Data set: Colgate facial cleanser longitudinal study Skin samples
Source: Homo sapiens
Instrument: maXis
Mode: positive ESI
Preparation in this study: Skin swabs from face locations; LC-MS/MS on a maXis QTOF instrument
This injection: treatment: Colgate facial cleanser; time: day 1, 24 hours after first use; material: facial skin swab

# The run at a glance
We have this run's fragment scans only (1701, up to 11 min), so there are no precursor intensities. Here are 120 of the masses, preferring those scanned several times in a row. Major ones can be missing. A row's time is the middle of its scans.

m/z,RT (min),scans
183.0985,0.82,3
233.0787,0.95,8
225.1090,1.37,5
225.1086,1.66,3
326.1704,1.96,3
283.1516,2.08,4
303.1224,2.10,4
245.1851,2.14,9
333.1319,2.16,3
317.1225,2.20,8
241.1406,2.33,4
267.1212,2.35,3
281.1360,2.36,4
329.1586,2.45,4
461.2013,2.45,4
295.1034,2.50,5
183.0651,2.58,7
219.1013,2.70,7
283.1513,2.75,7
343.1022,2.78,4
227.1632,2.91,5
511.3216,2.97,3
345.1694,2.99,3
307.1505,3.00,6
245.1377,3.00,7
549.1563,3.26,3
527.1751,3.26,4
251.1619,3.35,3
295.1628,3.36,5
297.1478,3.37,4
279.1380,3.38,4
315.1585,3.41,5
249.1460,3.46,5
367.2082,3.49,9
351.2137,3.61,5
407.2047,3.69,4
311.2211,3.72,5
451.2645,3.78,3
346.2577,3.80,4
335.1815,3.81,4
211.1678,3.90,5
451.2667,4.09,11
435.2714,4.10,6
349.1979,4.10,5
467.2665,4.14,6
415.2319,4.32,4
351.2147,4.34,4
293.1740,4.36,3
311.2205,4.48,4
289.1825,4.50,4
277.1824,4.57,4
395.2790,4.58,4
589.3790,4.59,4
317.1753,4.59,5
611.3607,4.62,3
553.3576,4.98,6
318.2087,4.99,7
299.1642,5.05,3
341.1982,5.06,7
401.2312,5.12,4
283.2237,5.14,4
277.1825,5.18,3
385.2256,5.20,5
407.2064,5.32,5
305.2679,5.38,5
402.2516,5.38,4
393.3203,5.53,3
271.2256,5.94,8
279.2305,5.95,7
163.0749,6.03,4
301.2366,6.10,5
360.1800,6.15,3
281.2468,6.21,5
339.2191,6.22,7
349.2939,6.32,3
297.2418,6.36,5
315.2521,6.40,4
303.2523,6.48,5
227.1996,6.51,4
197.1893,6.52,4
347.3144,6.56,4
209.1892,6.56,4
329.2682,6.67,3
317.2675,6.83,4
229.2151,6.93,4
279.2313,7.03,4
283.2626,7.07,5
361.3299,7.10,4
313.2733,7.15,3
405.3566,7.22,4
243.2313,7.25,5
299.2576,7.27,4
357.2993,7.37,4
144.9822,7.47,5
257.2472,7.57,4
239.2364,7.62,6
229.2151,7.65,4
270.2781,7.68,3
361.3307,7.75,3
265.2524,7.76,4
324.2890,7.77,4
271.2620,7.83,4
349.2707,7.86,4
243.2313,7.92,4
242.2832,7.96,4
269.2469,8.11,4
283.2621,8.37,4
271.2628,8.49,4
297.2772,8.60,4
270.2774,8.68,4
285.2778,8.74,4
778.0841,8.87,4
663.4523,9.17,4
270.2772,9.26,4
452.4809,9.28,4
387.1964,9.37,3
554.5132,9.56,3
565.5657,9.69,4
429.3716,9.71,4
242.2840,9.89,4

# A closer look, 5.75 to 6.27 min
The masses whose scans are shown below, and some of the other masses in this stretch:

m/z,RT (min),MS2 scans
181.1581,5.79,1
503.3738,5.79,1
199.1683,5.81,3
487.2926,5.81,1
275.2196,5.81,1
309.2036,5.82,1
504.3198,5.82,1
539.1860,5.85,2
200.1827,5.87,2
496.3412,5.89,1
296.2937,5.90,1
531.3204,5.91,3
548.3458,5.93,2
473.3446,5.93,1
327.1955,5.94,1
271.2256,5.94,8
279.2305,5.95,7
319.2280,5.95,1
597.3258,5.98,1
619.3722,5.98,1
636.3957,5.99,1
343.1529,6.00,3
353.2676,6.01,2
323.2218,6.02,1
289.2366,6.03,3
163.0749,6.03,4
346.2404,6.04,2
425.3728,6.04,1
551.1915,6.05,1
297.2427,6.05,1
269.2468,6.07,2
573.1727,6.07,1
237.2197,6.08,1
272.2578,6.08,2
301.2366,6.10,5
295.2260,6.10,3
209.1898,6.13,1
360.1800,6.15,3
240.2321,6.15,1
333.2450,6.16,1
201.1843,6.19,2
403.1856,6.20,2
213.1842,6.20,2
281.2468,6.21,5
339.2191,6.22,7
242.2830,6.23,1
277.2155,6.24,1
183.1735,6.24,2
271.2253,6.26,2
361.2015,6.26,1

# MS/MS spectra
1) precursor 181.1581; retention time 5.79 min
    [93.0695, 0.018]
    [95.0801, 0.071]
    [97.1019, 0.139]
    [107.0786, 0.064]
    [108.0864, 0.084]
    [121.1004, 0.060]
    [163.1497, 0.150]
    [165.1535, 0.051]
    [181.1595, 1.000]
Best ion formula, uncertain: C12H21O+. Possibly formed in the source.

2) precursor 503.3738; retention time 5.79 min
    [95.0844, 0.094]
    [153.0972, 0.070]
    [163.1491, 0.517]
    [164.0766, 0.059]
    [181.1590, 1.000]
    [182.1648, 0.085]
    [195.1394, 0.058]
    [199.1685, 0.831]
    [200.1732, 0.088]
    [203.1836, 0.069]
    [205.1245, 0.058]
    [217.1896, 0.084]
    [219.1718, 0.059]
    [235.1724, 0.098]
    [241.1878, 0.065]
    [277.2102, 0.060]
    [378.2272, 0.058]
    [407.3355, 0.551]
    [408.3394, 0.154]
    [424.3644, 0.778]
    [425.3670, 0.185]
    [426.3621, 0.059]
Best ion formula, uncertain: C31H51O5+.

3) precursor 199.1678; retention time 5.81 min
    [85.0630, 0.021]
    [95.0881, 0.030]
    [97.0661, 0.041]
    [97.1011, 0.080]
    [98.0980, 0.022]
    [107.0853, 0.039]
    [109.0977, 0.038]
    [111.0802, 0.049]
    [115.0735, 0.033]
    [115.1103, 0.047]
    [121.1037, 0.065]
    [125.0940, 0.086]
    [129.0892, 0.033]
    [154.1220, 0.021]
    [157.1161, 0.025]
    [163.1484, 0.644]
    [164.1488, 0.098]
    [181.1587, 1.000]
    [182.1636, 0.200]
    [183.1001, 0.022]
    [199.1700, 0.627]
Composition C12H23O2+; not identified further. Likely class: Lactones. This scan alone may not settle the call.
Assigned peaks:
199.1700 C12H23O2+ precursor
181.1587 C12H21O+
163.1484 C12H19+
115.1103 C7H15O+
111.0802 C7H11O+
97.1011 C7H13+

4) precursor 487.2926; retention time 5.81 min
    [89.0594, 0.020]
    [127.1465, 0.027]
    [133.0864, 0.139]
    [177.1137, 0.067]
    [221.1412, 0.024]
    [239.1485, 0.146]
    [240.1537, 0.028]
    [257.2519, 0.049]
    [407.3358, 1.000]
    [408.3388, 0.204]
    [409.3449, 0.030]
Likely C12-alkyl-5-ethoxy-sulfate, CCCCCCCCCCCCOCCOCCOCCOCCOCCOS(=O)(=O)O or a close isomer (C22H46O9S, [M+H]+). Likely class: Organic sulfuric acids and derivatives.
Assigned peaks:
407.3358 C22H47O6+
239.1485 C10H23O6+
133.0864 C6H13O3+

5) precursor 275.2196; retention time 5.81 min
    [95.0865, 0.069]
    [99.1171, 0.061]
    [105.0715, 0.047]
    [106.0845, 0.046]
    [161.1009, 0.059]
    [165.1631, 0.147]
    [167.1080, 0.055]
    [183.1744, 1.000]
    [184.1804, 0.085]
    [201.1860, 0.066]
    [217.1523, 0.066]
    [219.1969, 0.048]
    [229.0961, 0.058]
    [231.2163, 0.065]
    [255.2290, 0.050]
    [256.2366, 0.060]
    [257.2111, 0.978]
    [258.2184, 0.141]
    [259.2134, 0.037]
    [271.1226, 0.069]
Likely the lipid MG 12:0 (C15H30O4, [M+H]+).
Assigned peaks:
257.2111 C15H29O3+
201.1860 C12H25O2+
183.1744 C12H23O+
165.1631 C12H21+
99.1171 C7H15+
95.0865 C7H11+

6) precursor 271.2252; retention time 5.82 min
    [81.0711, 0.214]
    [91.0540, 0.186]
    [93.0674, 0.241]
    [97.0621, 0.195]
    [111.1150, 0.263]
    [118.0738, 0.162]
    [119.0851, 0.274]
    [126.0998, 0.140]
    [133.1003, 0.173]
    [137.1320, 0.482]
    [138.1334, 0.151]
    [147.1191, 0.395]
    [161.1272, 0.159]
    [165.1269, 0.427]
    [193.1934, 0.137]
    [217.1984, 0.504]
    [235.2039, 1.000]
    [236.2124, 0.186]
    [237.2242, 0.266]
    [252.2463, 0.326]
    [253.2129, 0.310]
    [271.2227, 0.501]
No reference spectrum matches. No confident formula. Mass differences fit H2O to 253.2129, 2 H2O to 235.2039. Low-mass fragments fit 137.1320 C10H17+.

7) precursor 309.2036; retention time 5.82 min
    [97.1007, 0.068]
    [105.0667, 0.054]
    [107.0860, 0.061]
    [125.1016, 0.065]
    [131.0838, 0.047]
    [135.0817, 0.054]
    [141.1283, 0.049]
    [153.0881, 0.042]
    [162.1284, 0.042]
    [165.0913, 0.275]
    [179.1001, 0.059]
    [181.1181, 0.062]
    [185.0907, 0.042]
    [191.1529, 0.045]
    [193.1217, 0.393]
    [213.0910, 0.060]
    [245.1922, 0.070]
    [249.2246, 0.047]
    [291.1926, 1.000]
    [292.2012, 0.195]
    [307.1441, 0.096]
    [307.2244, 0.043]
Composition C18H29O4+; not identified further. This scan alone may not settle the call.
Chance of each structure for C18H28O4 [M+H]+:
C=CCC1OC2OC3(C)CCC4C(C)CCC(C1C)C24OO3, p=0.12
something else, p=0.88
Assigned peaks:
291.1926 C18H27O3+
193.1217 C12H17O2+
165.0913 C10H13O2+
107.0860 C8H11+
97.1007 C7H13+

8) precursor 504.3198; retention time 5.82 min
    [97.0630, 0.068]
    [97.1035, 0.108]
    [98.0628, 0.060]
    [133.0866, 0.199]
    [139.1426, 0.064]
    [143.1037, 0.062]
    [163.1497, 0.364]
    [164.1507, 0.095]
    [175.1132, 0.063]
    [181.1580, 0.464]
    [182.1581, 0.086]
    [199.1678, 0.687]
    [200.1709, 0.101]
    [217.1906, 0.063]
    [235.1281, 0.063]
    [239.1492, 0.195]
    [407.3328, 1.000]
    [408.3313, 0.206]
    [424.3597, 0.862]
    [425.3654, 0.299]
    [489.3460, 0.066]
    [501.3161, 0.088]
Appears at about the same time as scan 4, and together they fit one molecule, C22H46O9S, as [M+H]+ there and [M+NH4]+ here. The ion is then C22H50NO9S+.
Assigned peaks:
408.3313 C21H46NO6+
407.3328 C22H47O6+
239.1492 C10H23O6+
199.1678 C12H23O2+
181.1580 C12H21O+
175.1132 C9H19OS+
133.0866 C6H13O3+

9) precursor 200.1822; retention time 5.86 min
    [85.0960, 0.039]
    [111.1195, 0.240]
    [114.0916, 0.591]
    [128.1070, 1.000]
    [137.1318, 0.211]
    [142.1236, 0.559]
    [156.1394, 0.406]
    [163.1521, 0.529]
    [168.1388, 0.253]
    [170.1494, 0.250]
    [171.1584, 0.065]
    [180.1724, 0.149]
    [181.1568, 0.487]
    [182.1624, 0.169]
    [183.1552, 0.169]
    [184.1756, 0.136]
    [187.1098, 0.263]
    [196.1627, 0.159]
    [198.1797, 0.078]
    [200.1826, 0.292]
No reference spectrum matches. No confident formula. Mass differences fit NH3 to 183.1552.

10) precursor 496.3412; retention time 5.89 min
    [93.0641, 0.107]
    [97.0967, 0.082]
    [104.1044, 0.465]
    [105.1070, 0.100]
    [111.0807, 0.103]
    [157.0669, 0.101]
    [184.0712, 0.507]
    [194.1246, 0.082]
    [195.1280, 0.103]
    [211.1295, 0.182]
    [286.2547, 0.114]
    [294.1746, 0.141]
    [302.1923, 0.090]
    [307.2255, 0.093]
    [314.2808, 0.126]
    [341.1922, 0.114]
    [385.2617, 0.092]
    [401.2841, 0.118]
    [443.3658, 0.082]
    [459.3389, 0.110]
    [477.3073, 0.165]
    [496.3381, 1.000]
Best ion formula, uncertain: C24H51NO7P+.

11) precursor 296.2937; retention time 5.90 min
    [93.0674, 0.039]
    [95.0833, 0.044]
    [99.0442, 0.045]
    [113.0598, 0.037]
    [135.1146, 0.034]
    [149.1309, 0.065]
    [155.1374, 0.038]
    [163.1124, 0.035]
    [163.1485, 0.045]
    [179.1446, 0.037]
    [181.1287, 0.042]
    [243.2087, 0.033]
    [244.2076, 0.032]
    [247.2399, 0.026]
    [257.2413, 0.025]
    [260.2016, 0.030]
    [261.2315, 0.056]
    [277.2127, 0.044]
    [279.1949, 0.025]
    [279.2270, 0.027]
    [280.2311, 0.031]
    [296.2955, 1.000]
Best ion formula, uncertain: C19H38NO+.

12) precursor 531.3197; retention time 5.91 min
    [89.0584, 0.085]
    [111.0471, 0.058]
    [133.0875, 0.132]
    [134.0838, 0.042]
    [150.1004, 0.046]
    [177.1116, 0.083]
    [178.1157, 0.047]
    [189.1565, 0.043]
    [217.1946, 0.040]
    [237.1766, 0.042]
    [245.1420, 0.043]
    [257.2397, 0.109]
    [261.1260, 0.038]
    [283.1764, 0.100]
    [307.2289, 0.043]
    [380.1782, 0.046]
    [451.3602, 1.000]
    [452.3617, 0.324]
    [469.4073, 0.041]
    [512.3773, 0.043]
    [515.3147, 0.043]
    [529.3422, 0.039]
Tentatively CCCCCCCCCCCCOCCOCCOCCOCCOCCOCCOS(=O)(=O)O or a related isomer (C24H50O10S, [M+H]+). Likely class: Organic sulfuric acids and derivatives. This scan alone may not settle the call.
Assigned peaks:
451.3602 C24H51O7+
307.2289 C16H35O3S+
283.1764 C12H27O7+
177.1116 C8H17O4+
89.0584 C4H9O2+

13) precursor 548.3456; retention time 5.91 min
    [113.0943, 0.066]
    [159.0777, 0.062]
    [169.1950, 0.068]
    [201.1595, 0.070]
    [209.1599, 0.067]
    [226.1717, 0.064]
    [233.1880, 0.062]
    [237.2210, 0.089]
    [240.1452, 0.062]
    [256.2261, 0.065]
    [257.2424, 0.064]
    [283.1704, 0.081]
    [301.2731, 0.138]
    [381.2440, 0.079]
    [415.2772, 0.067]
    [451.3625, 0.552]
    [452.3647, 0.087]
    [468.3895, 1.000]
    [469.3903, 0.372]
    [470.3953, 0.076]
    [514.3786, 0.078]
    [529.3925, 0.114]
Appears at about the same time as scan 12, and together they fit one molecule, C24H50O10S, as [M+H]+ there and [M+NH4]+ here. So this ion is probably C24H54NO10S+.

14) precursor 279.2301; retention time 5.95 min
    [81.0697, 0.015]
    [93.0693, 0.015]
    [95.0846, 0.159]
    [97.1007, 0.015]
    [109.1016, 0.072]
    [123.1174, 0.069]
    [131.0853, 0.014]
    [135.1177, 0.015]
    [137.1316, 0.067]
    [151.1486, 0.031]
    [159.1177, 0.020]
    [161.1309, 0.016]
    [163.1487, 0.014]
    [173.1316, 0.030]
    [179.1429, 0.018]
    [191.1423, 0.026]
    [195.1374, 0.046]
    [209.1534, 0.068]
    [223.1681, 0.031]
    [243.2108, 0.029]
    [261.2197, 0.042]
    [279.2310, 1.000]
[M+H]+ of C18H30O2. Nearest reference: FA 18:3; the fit is partial. The chain is known only by its carbons and double bonds. Compound class: fatty acid.
Assigned peaks:
279.2310 C18H31O2+ precursor
261.2197 C18H29O+
243.2108 C18H27+
223.1681 C14H23O2+
209.1534 C13H21O2+
195.1374 C12H19O2+
191.1423 C13H19O+
179.1429 C12H19O+
163.1487 C12H19+
161.1309 C12H17+
151.1486 C11H19+
137.1316 C10H17+
135.1177 C10H15+
131.0853 C10H11+
123.1174 C9H15+
109.1016 C8H13+
97.1007 C7H13+
95.0846 C7H11+
93.0693 C7H9+
81.0697 C6H9+

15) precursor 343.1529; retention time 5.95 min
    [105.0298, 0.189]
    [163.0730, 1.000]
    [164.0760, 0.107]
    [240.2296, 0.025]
Composition C20H23O5+; not identified further. This scan alone may not settle the call. Much of the strong signal is not assigned to this ion.

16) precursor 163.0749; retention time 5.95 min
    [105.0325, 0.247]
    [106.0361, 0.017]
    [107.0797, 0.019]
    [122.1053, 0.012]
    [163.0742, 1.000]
Composition C10H11O2+; not identified further. Possibly formed in the source.
Assigned peaks:
163.0742 C10H11O2+ precursor
105.0325 C7H5O+

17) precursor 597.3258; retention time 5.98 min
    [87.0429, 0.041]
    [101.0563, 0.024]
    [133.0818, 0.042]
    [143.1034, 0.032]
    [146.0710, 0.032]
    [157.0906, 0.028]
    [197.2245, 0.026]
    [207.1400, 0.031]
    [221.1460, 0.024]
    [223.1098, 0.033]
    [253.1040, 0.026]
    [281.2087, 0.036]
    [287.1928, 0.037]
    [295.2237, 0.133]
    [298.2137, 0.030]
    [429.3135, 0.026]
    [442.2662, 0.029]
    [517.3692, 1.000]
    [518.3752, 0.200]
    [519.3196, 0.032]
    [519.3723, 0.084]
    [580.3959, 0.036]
Likely formula C26H54O11S ([M+Na]+, ion C26H54NaO11S+). Another ion of the same compound would help confirm this.
Assigned peaks:
517.3692 C26H54NaO8+
87.0429 C4H7O2+

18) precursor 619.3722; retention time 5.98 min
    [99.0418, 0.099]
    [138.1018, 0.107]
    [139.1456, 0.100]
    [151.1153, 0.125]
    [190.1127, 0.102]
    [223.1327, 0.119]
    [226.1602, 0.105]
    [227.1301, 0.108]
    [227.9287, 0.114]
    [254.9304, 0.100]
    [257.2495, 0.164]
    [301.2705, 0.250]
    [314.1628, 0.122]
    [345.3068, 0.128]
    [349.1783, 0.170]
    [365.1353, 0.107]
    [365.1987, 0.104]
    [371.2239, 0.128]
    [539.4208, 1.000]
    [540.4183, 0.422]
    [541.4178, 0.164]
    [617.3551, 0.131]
Best ion formula, uncertain: C28H59O12S+. Another ion of the same compound would help confirm this. Much of the strong signal is not assigned to this ion.

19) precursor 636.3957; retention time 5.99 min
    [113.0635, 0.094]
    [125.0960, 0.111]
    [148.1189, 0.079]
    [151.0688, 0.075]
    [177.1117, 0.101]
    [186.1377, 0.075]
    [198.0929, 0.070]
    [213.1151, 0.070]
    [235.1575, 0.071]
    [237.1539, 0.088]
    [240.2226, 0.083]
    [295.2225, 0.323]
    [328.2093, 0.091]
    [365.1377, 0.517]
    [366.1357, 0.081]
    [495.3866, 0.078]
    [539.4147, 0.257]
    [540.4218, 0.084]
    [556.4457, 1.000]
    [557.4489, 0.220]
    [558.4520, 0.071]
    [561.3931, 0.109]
Best ion formula, uncertain: C28H62NO12S+. This scan alone may not settle the call.

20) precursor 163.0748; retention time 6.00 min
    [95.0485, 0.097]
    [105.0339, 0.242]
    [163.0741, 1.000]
Composition C10H11O2+; not identified further.
Chance of each structure for C10H10O2 [M+H]+:
Benzoylacetone, CC(=O)CC(=O)c1ccccc1, p=0.23
Allyl benzoate, C=CCOC(=O)c1ccccc1, p=0.08
something else, p=0.69
Assigned peaks:
163.0741 C10H11O2+ precursor
105.0339 C7H5O+
95.0485 C6H7O+

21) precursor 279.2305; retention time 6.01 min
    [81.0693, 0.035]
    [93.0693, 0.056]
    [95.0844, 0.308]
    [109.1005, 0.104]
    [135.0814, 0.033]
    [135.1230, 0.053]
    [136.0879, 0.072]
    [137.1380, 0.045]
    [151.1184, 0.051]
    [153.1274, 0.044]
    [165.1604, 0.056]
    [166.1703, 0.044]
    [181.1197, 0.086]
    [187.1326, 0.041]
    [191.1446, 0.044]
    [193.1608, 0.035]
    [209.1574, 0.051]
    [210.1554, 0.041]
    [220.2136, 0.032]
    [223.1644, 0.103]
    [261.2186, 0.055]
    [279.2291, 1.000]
Composition C18H31O2+; not identified further.
Assigned peaks:
279.2291 C18H31O2+ precursor
261.2186 C18H29O+
153.1274 C10H17O+
109.1005 C8H13+
95.0844 C7H11+
93.0693 C7H9+
81.0693 C6H9+

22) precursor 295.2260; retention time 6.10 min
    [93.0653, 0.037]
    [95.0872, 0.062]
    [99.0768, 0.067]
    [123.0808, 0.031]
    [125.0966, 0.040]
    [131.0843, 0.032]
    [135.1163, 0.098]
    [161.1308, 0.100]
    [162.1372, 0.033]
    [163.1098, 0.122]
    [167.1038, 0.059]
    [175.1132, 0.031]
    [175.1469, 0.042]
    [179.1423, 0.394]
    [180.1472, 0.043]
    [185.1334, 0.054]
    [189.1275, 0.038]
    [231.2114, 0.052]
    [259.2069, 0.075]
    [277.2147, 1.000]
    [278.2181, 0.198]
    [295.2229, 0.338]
Likely formula C18H30O3 ([M+H]+, ion C18H31O3+).
Assigned peaks:
295.2229 C18H31O3+ precursor
277.2147 C18H29O2+
259.2069 C18H27O+
231.2114 C17H27+
179.1423 C12H19O+
175.1469 C13H19+
161.1308 C12H17+
135.1163 C10H15+
125.0966 C8H13O+

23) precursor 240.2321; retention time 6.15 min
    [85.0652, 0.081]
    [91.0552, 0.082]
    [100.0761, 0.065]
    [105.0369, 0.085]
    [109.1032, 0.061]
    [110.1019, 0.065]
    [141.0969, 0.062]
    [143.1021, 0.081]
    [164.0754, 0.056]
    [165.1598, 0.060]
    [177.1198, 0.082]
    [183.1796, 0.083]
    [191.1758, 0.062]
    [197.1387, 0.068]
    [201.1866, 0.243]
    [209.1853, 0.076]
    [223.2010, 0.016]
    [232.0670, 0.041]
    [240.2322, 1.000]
Best ion formula, uncertain: C15H30NO+. This scan alone may not settle the call.

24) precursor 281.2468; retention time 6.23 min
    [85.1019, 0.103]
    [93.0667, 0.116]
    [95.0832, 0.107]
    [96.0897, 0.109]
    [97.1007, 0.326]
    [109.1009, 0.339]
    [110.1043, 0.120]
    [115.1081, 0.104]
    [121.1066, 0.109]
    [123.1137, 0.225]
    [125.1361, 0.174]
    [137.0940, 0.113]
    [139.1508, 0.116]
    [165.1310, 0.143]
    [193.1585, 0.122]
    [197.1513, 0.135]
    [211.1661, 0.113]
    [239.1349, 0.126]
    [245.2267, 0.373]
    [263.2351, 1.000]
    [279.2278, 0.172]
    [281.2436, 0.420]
Composition C18H33O2+; not identified further.
Assigned peaks:
281.2436 C18H33O2+ precursor
263.2351 C18H31O+
245.2267 C18H29+
193.1585 C13H21O+
109.1009 C8H13+
97.1007 C7H13+
85.1019 C6H13+

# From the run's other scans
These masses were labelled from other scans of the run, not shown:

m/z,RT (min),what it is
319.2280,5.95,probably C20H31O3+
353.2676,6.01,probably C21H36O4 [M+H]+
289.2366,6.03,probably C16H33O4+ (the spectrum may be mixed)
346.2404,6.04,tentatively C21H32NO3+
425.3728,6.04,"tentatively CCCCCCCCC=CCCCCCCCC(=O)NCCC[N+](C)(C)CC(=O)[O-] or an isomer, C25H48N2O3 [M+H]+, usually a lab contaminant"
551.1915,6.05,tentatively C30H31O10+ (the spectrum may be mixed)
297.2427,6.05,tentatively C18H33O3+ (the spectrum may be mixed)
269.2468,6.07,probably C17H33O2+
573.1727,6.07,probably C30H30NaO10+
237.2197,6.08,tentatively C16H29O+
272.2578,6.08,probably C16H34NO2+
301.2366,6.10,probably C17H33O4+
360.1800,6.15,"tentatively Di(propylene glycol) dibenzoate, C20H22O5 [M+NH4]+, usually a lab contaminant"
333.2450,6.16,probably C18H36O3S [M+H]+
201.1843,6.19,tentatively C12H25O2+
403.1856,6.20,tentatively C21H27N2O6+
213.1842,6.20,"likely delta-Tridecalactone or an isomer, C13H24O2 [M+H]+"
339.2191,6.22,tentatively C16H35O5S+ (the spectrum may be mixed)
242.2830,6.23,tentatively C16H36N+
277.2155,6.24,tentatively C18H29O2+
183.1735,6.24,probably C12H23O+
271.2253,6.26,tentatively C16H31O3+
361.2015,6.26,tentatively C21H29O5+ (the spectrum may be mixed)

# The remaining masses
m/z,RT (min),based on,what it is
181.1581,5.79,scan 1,tentatively C12H21O+
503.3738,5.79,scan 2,tentatively C31H51O5+
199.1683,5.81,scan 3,probably C12H23O2+
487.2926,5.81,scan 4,"likely C12-alkyl-5-ethoxy-sulfate or an isomer, C22H46O9S [M+H]+, usually a lab contaminant"
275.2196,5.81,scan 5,"likely MG 12:0, C15H30O4 [M+H]+"
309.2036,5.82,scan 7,probably C18H29O4+
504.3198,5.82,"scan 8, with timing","probably [M+NH4]+ of the molecule that gives 487.2926 (likely C12-alkyl-5-ethoxy-sulfate or an isomer), usually a lab contaminant"
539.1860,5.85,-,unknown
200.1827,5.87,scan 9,unknown
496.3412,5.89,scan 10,tentatively C24H51NO7P+
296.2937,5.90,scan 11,tentatively C19H38NO+
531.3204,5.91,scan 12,"tentatively CCCCCCCCCCCCOCCOCCOCCOCCOCCOCCOS(=O)(=O)O or an isomer, C24H50O10S [M+H]+, usually a lab contaminant"
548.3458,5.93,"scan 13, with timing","probably [M+NH4]+ of the molecule that gives 531.3204 (tentatively CCCCCCCCCCCCOCCOCCOCCOCCOCCOCCOS(=O)(=O)O or an isomer), usually a lab contaminant"
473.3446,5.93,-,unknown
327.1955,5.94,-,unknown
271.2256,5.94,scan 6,unknown
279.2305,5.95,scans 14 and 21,"tentatively FA 18:3 or an isomer, C18H30O2 [M+H]+"
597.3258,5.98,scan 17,probably C26H54O11S [M+Na]+
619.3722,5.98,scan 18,tentatively C28H59O12S+ (the spectrum may be mixed)
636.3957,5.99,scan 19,tentatively C28H62NO12S+
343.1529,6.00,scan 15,probably C20H23O5+ (the spectrum may be mixed)
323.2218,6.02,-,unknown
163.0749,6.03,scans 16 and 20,C10H11O2+
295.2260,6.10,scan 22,probably C18H30O3 [M+H]+
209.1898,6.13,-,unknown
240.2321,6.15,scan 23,tentatively C15H30NO+
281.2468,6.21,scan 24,C18H33O2+

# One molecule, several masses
- At 5.81 min, 2 masses probably come from one molecule, likely C12-alkyl-5-ethoxy-sulfate or an isomer (C22H46O9S), usually a lab contaminant: 487.2926 [M+H]+ and 504.3198 [M+NH4]+.
- At 5.91 min, 2 masses probably come from one molecule, tentatively CCCCCCCCCCCCOCCOCCOCCOCCOCCOCCOS(=O)(=O)O or an isomer (C24H50O10S), usually a lab contaminant: 531.3204 [M+H]+ and 548.3458 [M+NH4]+.